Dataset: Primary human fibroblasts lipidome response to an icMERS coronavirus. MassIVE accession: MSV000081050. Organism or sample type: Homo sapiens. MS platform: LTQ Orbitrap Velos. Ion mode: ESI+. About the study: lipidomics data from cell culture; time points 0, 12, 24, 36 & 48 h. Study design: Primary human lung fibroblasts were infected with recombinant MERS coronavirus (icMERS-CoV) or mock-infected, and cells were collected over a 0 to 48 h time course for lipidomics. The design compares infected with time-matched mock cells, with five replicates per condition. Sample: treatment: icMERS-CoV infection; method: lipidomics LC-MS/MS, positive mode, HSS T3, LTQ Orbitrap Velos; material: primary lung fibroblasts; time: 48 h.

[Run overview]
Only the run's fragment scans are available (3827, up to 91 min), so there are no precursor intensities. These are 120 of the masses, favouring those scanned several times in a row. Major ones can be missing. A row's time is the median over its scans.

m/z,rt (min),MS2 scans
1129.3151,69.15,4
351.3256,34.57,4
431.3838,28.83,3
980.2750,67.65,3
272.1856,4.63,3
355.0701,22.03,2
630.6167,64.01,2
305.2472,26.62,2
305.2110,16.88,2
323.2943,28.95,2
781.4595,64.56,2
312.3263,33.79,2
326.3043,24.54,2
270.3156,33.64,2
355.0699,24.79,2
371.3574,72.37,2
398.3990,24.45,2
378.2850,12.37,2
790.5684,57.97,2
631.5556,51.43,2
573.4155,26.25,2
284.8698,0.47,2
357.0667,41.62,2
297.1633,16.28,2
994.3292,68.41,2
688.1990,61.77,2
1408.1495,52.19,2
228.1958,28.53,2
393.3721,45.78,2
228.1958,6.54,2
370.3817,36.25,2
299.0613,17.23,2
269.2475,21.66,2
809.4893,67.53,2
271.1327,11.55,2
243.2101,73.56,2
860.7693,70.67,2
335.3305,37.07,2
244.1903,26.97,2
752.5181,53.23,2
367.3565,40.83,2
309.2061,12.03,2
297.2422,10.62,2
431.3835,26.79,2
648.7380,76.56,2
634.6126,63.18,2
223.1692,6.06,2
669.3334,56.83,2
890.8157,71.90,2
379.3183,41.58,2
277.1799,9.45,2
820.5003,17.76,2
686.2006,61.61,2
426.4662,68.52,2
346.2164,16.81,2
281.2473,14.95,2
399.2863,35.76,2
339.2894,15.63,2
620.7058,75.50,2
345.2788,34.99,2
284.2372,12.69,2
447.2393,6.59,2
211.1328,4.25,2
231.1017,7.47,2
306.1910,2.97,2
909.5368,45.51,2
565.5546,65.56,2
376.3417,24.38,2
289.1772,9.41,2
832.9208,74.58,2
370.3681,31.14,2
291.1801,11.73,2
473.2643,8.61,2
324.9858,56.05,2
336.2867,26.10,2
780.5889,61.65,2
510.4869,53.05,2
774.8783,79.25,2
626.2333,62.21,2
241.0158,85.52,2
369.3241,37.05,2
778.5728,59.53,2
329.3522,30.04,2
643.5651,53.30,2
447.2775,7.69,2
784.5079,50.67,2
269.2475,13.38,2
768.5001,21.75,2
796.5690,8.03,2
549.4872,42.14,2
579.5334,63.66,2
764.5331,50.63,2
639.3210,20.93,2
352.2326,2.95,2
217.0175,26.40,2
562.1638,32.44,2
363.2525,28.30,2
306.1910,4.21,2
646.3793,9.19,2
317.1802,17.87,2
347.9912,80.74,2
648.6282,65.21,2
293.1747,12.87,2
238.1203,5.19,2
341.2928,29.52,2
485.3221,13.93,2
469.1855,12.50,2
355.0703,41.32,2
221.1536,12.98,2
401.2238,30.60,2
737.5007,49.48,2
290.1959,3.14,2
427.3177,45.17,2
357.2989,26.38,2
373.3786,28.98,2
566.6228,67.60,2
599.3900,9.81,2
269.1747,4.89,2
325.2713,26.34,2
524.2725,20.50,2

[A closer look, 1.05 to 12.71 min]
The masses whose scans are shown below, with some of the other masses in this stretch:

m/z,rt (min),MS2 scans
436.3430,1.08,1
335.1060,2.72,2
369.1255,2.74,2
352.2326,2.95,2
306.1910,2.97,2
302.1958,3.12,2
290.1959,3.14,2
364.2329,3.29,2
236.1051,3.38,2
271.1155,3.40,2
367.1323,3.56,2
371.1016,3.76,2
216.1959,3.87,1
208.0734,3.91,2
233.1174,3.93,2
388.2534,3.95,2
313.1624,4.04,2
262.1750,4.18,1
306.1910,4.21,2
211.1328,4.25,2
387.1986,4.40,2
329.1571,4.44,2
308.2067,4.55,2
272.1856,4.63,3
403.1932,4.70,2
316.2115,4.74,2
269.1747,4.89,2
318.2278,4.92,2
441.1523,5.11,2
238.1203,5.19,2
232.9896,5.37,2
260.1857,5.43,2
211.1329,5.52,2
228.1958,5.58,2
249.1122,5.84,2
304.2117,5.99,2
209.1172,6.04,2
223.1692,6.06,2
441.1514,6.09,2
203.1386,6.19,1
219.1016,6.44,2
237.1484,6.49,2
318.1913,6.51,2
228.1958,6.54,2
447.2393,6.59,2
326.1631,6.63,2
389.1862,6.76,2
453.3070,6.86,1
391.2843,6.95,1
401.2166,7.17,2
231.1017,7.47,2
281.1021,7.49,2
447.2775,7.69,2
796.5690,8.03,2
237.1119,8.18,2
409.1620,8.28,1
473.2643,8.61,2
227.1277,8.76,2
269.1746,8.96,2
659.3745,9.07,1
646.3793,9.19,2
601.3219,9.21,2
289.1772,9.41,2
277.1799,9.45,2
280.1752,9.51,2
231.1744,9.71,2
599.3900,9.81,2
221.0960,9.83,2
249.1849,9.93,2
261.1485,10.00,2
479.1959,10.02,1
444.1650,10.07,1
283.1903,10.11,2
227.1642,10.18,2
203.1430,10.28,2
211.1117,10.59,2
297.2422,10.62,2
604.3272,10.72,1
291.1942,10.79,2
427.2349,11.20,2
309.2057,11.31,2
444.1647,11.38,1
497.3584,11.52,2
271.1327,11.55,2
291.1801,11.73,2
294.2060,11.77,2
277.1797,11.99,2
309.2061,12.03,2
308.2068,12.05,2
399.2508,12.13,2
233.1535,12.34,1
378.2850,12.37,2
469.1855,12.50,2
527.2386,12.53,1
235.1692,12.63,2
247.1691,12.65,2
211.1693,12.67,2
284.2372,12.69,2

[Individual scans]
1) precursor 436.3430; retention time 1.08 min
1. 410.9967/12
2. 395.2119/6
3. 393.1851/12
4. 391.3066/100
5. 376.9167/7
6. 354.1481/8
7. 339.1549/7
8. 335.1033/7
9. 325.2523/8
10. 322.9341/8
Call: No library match. Candidate ion formulas, none certain: C26H46NO4+, score 0.09.

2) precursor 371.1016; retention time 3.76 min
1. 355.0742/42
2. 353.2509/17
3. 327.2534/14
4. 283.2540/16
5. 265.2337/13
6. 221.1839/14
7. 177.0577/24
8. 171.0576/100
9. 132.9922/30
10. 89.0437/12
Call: Likely siloxane background ion. This scan alone may not settle the call. Confidence 0.93.

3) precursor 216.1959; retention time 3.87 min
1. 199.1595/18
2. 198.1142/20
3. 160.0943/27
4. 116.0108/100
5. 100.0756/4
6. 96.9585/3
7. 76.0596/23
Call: Tentative composition C12H26NO2+. Much of the strong signal is not assigned to this ion.

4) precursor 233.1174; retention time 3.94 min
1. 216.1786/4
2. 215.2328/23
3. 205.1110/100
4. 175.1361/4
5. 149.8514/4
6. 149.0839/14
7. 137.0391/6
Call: Ion formula C14H17O3+; adduct and structure open. This scan alone may not settle the call. Much of the strong signal is not assigned to this ion.

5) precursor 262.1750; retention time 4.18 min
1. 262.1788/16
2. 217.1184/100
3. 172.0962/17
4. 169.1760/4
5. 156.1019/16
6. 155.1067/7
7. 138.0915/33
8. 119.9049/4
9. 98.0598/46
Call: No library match. Candidate ion formulas, none certain: C11H24N3O4+, score 0.33. Precursor loses C2H7N to 217.1184. Small ions: 156.1019 C8H14NO2+, 155.1067 C9H15O2+.

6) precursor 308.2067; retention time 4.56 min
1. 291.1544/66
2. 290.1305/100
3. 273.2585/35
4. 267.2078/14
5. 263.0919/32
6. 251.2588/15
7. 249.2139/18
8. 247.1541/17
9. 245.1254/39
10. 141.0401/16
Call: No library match. No confident formula.

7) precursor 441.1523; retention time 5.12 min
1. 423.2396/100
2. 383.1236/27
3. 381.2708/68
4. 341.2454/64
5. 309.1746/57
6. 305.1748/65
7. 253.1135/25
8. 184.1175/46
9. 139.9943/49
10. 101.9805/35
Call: Tentative composition C22H26NaO8+. This scan alone may not settle the call. Much of the strong signal is not assigned to this ion.

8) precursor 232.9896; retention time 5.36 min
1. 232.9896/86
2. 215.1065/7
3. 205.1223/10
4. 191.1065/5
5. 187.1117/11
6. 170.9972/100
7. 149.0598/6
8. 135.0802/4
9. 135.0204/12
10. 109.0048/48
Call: Tentative composition C6H12Cl2O3P+.

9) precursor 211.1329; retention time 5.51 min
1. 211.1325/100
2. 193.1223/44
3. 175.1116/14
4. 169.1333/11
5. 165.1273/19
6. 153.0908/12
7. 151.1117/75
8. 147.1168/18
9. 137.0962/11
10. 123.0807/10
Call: Likely formula C12H18O3 ([M+H]+, ion C12H19O3+). Confidence 0.83.

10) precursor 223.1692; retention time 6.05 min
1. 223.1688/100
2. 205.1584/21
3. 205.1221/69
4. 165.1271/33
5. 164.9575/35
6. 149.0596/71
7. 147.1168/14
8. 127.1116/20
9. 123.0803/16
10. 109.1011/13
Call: Peaks explained: 205.1584 C14H21O+, 165.1271 C11H17O+. Likely formula C14H22O2 ([M+H]+, ion C14H23O2+). Confidence 0.95.

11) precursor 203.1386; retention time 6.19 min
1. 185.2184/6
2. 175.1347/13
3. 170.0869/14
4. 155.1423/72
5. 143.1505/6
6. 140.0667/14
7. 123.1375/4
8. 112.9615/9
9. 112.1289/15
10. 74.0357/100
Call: Tentative composition C9H19N2O3+. Much of the strong signal is not assigned to this ion.

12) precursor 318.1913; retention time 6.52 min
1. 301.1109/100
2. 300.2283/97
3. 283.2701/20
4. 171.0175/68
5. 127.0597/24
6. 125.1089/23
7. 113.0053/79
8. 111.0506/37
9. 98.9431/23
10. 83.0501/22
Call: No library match. No confident formula.

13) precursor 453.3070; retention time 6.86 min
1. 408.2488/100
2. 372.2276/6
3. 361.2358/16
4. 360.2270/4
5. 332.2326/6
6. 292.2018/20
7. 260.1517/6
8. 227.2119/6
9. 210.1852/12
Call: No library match. Candidate ion formulas, none certain: C23H41N4O5+, score 0.57. Top candidate: [M+H]+ of C23H40N4O5. Precursor loses C2H7N to 408.2488.

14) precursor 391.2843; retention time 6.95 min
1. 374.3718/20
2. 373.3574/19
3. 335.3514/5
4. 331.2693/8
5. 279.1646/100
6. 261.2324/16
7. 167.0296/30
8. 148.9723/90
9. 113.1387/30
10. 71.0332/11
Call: Tentative composition C24H39O4+. Much of the strong signal is not assigned to this ion.

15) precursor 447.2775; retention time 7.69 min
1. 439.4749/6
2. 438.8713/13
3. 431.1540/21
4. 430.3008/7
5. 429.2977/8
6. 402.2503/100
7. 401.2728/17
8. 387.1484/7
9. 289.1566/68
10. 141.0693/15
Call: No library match. No confident formula. Precursor loses CH2O2 to 401.2728. Small ions: 141.0693 C11H9+.

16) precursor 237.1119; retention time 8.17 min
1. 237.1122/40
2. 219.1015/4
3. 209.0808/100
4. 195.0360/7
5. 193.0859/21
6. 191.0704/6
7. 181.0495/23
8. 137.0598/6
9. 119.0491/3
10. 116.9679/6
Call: Fragments: 209.0808 C11H13O4+, 193.0859 C11H13O3+, 181.0495 C9H9O4+. Likely formula C13H16O4 ([M+H]+, ion C13H17O4+). Confidence 0.76.

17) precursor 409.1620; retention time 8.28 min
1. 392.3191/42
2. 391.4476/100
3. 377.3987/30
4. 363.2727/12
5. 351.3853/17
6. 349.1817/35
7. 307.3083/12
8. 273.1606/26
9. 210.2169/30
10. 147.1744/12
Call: Tentative composition C22H26NaO6+.

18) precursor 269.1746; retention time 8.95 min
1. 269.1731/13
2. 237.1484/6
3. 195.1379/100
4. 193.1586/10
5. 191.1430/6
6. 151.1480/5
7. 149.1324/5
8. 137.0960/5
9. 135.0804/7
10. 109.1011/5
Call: Likely formula C15H24O4 ([M+H]+, ion C15H25O4+). Confidence 0.89.

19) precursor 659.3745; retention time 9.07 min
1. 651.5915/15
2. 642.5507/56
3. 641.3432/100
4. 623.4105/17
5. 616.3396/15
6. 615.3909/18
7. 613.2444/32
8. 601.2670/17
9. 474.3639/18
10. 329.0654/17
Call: Ion formula C32H55N2O12+; adduct and structure open. Another ion of the same compound would help confirm this.

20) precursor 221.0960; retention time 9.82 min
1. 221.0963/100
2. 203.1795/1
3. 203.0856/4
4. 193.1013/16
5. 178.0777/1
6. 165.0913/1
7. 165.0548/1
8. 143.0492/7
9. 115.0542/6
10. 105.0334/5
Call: Fragments: 193.1013 C15H13+, 143.0492 C10H7O+, 115.0542 C9H7+, 105.0334 C7H5O+. Ion formula C16H13O+; adduct and structure open. Confidence 1.00.

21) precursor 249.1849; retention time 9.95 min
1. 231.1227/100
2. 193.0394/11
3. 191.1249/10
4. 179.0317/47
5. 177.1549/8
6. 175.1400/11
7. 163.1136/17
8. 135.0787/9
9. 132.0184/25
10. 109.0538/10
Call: Ion formula C16H25O2+; adduct and structure open. This scan alone may not settle the call. Much of the strong signal is not assigned to this ion.

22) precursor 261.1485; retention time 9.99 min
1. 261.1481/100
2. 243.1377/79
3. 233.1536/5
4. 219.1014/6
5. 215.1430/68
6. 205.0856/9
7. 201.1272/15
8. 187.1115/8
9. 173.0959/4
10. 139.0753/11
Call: Assigned ions: 243.1377 C16H19O2+, 215.1430 C15H19O+. Likely formula C16H20O3 ([M+H]+, ion C16H21O3+). Confidence 0.86.

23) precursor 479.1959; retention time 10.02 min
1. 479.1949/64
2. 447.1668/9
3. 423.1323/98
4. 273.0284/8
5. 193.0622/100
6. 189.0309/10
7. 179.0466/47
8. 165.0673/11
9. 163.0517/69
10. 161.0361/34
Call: Assigned ions: 423.1323 C17H29O8P2+, 193.0622 C7H14O4P+, 179.0466 C6H12O4P+, 165.0673 C6H14O3P+, 163.0517 C6H12O3P+, 161.0361 C6H10O3P+. Tentative composition C21H37O8P2+. Confidence 0.58.

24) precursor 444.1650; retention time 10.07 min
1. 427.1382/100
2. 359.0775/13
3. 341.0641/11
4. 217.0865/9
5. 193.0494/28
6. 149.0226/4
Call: Likely formula C23H22O8 ([M+NH4]+, ion C23H26NO8+). Confidence 0.98.
Structure candidates for C23H22O8 [M+NH4]+, most likely first:
- 0.10 O=C1OCCCCCOC(=O)c2ccc(cc2)C(=O)OCCOC(=O)c2ccc1cc2 (in silico)
- 0.07 CC1(C)COC(=O)c2ccc(cc2)C(=O)OCCOC(=O)c2ccc(cc2)C(=O)OC1 (in silico)
- 0.83 other

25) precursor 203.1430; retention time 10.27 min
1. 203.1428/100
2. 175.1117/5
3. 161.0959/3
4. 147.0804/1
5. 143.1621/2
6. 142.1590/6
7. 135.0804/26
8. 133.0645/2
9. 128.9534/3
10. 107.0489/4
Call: Assigned product ions: 175.1117 C12H15O+, 161.0959 C11H13O+, 135.0804 C9H11O+, 133.0645 C9H9O+, 107.0489 C7H7O+. Ion formula C14H19O+; adduct and structure open. Confidence 0.99.

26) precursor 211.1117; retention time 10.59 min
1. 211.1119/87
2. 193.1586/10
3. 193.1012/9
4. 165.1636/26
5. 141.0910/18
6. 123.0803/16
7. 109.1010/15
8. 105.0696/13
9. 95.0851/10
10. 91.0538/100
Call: Fragments: 123.0803 C8H11O+, 91.0538 C7H7+. Likely formula C15H14O ([M+H]+, ion C15H15O+). Confidence 0.97. Class: Linear 1,3-diarylpropanoids.

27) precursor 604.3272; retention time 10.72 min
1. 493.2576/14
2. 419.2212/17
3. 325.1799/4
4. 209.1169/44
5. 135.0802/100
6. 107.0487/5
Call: Assigned product ions: 419.2212 C27H31O4+, 209.1169 C12H17O3+, 135.0802 C9H11O+. [M+NH4]+ of C36H42O7; a weak lead is CC(C)(c1ccc(O)cc1)c1ccc(OCC(O)COc2ccc(C(C)(C)c3ccc(OCC(O)CO)cc3)cc2)cc1 or something close to it. Confidence 0.53. Class: Benzene and substituted derivatives.
Structure candidates for C36H42O7 [M+NH4]+, most likely first:
- 0.44 CC(C)(c1ccc(O)cc1)c1ccc(OCC(O)COc2ccc(C(C)(C)c3ccc(OCC(O)CO)cc3)cc2)cc1
- 0.04 CC(C)(c1ccc(OCC(O)CO)cc1)c1ccc(Oc2ccc(C(C)(C)c3ccc(OCC(O)CO)cc3)cc2)cc1
- 0.52 other

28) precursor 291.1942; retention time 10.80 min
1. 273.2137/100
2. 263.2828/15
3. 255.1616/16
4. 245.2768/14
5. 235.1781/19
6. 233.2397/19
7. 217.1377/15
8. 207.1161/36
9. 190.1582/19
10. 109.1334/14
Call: Tentative composition C18H27O3+. This scan alone may not settle the call. Much of the strong signal is not assigned to this ion.

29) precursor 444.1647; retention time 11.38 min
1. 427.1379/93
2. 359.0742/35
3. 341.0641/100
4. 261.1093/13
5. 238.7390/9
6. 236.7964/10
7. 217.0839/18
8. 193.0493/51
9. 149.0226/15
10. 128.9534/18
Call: Assigned product ions: 427.1379 C23H23O8+, 341.0641 C18H13O7+. Likely formula C23H22O8 ([M+NH4]+, ion C23H26NO8+). Confidence 0.96.
Structure candidates for C23H22O8 [M+NH4]+, most likely first:
- 0.10 O=C1OCCCCCOC(=O)c2ccc(cc2)C(=O)OCCOC(=O)c2ccc1cc2 (in silico)
- 0.07 CC1(C)COC(=O)c2ccc(cc2)C(=O)OCCOC(=O)c2ccc(cc2)C(=O)OC1 (in silico)
- 0.83 other

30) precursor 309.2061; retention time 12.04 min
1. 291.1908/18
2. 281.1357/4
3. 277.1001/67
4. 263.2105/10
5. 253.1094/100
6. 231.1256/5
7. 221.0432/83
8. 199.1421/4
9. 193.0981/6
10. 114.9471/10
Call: Ion formula C18H29O4+; adduct and structure open. This scan alone may not settle the call. Much of the strong signal is not assigned to this ion.

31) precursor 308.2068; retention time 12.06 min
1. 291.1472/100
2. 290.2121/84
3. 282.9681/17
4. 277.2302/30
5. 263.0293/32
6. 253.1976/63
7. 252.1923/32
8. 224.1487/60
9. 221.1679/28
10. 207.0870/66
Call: Tentative composition C14H30NO6+. Another ion of the same compound would help confirm this. Much of the strong signal is not assigned to this ion.

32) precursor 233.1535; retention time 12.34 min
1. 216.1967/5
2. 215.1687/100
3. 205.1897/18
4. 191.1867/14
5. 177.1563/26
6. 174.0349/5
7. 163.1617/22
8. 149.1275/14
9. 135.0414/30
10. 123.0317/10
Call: Ion formula C15H21O2+; adduct and structure open. This scan alone may not settle the call. Much of the strong signal is not assigned to this ion.

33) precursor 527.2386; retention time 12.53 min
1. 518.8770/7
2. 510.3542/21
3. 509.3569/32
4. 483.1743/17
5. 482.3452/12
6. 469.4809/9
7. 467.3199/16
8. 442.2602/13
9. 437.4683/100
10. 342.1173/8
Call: Tentative composition C28H35N2O8+. Another ion of the same compound would help confirm this. Much of the strong signal is not assigned to this ion.

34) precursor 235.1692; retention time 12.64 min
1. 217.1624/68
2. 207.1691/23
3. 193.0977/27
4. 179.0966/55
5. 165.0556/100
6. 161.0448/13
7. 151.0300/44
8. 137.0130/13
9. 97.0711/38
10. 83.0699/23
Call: Tentative composition C15H23O2+. Much of the strong signal is not assigned to this ion.

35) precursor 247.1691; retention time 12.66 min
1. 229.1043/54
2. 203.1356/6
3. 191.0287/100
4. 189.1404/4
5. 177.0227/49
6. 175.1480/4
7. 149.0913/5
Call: Ion formula C16H23O2+; adduct and structure open. This scan alone may not settle the call. Much of the strong signal is not assigned to this ion.

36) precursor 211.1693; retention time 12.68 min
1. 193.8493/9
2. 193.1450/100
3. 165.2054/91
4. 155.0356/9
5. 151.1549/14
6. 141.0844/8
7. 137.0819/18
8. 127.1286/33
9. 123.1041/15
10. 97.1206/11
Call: Ion formula C13H23O2+; adduct and structure open. This scan alone may not settle the call. Much of the strong signal is not assigned to this ion.

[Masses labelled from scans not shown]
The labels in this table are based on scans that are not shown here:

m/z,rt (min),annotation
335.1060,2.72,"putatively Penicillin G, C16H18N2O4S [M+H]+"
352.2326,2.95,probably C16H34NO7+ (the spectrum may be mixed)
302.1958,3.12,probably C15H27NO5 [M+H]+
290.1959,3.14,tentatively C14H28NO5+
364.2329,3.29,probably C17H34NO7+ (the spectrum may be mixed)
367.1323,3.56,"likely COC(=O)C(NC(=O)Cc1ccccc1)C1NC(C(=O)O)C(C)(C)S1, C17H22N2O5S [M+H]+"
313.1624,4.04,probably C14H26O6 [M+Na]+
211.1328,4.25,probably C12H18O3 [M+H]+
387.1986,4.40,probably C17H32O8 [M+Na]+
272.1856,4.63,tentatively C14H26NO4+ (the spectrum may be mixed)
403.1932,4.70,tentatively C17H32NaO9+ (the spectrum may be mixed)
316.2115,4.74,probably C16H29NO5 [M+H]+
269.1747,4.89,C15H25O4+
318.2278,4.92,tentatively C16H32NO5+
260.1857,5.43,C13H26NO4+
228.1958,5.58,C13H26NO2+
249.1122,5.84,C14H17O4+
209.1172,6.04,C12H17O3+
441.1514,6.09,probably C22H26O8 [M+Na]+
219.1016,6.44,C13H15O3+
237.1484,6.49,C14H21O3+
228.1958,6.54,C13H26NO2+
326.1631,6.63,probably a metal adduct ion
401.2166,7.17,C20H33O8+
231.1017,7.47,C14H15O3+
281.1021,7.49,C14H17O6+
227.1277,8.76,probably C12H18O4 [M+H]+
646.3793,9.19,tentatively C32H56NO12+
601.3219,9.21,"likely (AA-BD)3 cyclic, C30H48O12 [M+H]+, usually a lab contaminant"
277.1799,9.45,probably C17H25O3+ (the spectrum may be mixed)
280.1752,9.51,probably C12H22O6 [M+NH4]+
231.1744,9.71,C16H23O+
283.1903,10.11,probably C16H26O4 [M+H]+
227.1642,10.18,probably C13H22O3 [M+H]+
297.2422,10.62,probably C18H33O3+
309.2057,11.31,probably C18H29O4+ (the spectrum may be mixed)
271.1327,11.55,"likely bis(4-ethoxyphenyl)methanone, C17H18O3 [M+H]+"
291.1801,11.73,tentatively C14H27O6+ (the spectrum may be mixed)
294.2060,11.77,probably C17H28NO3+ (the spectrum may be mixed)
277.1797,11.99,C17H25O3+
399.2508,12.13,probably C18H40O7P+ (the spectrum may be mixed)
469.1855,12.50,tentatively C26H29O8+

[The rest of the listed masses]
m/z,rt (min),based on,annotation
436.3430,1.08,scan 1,unknown
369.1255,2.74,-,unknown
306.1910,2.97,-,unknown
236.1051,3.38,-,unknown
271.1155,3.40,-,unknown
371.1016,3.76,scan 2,probably a siloxane background ion
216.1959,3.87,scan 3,tentatively C12H26NO2+ (the spectrum may be mixed)
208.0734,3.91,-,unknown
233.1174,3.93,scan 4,probably C14H17O3+ (the spectrum may be mixed)
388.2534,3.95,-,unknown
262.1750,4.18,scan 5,unknown
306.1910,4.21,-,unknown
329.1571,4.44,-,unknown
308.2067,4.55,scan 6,unknown
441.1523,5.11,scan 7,tentatively C22H26NaO8+ (the spectrum may be mixed)
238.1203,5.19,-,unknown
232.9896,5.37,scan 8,tentatively C6H12Cl2O3P+
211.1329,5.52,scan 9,probably C12H18O3 [M+H]+
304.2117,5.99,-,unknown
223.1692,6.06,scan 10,probably C14H22O2 [M+H]+
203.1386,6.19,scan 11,tentatively C9H19N2O3+ (the spectrum may be mixed)
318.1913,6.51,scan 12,unknown
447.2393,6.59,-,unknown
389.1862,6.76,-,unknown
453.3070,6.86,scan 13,unknown
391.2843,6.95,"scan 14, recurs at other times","tentatively C24H39O4+ (the spectrum may be mixed) (perhaps background, or a peak's tail)"
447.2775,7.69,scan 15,unknown
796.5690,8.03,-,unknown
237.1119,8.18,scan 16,probably C13H16O4 [M+H]+
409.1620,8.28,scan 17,tentatively C22H26NaO6+
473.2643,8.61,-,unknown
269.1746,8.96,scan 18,probably C15H24O4 [M+H]+
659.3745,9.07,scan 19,probably C32H55N2O12+
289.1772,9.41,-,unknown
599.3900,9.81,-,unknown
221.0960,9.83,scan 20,C16H13O+
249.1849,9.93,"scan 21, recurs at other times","probably C16H25O2+ (the spectrum may be mixed) (perhaps background, or a peak's tail)"
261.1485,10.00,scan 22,probably C16H20O3 [M+H]+
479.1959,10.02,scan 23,tentatively C21H37O8P2+
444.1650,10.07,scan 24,probably C23H22O8 [M+NH4]+
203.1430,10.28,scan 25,C14H19O+
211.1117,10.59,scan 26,probably C15H14O [M+H]+
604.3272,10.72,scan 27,"tentatively CC(C)(c1ccc(O)cc1)c1ccc(OCC(O)COc2ccc(C(C)(C)c3ccc(OCC(O)CO)cc3)cc2)cc1 or an isomer, C36H42O7 [M+NH4]+, usually a lab contaminant"
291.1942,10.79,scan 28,tentatively C18H27O3+ (the spectrum may be mixed)
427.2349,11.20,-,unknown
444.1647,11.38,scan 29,probably C23H22O8 [M+NH4]+
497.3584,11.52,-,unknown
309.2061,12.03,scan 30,probably C18H29O4+ (the spectrum may be mixed)
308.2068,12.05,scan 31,tentatively C14H30NO6+ (the spectrum may be mixed)
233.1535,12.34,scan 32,probably C15H21O2+ (the spectrum may be mixed)
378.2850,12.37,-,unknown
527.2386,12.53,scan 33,tentatively C28H35N2O8+ (the spectrum may be mixed)
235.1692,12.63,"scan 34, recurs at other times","tentatively C15H23O2+ (the spectrum may be mixed) (perhaps background, or a peak's tail)"
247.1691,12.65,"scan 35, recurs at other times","probably C16H23O2+ (the spectrum may be mixed) (perhaps background, or a peak's tail)"
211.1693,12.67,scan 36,probably C13H23O2+ (the spectrum may be mixed)
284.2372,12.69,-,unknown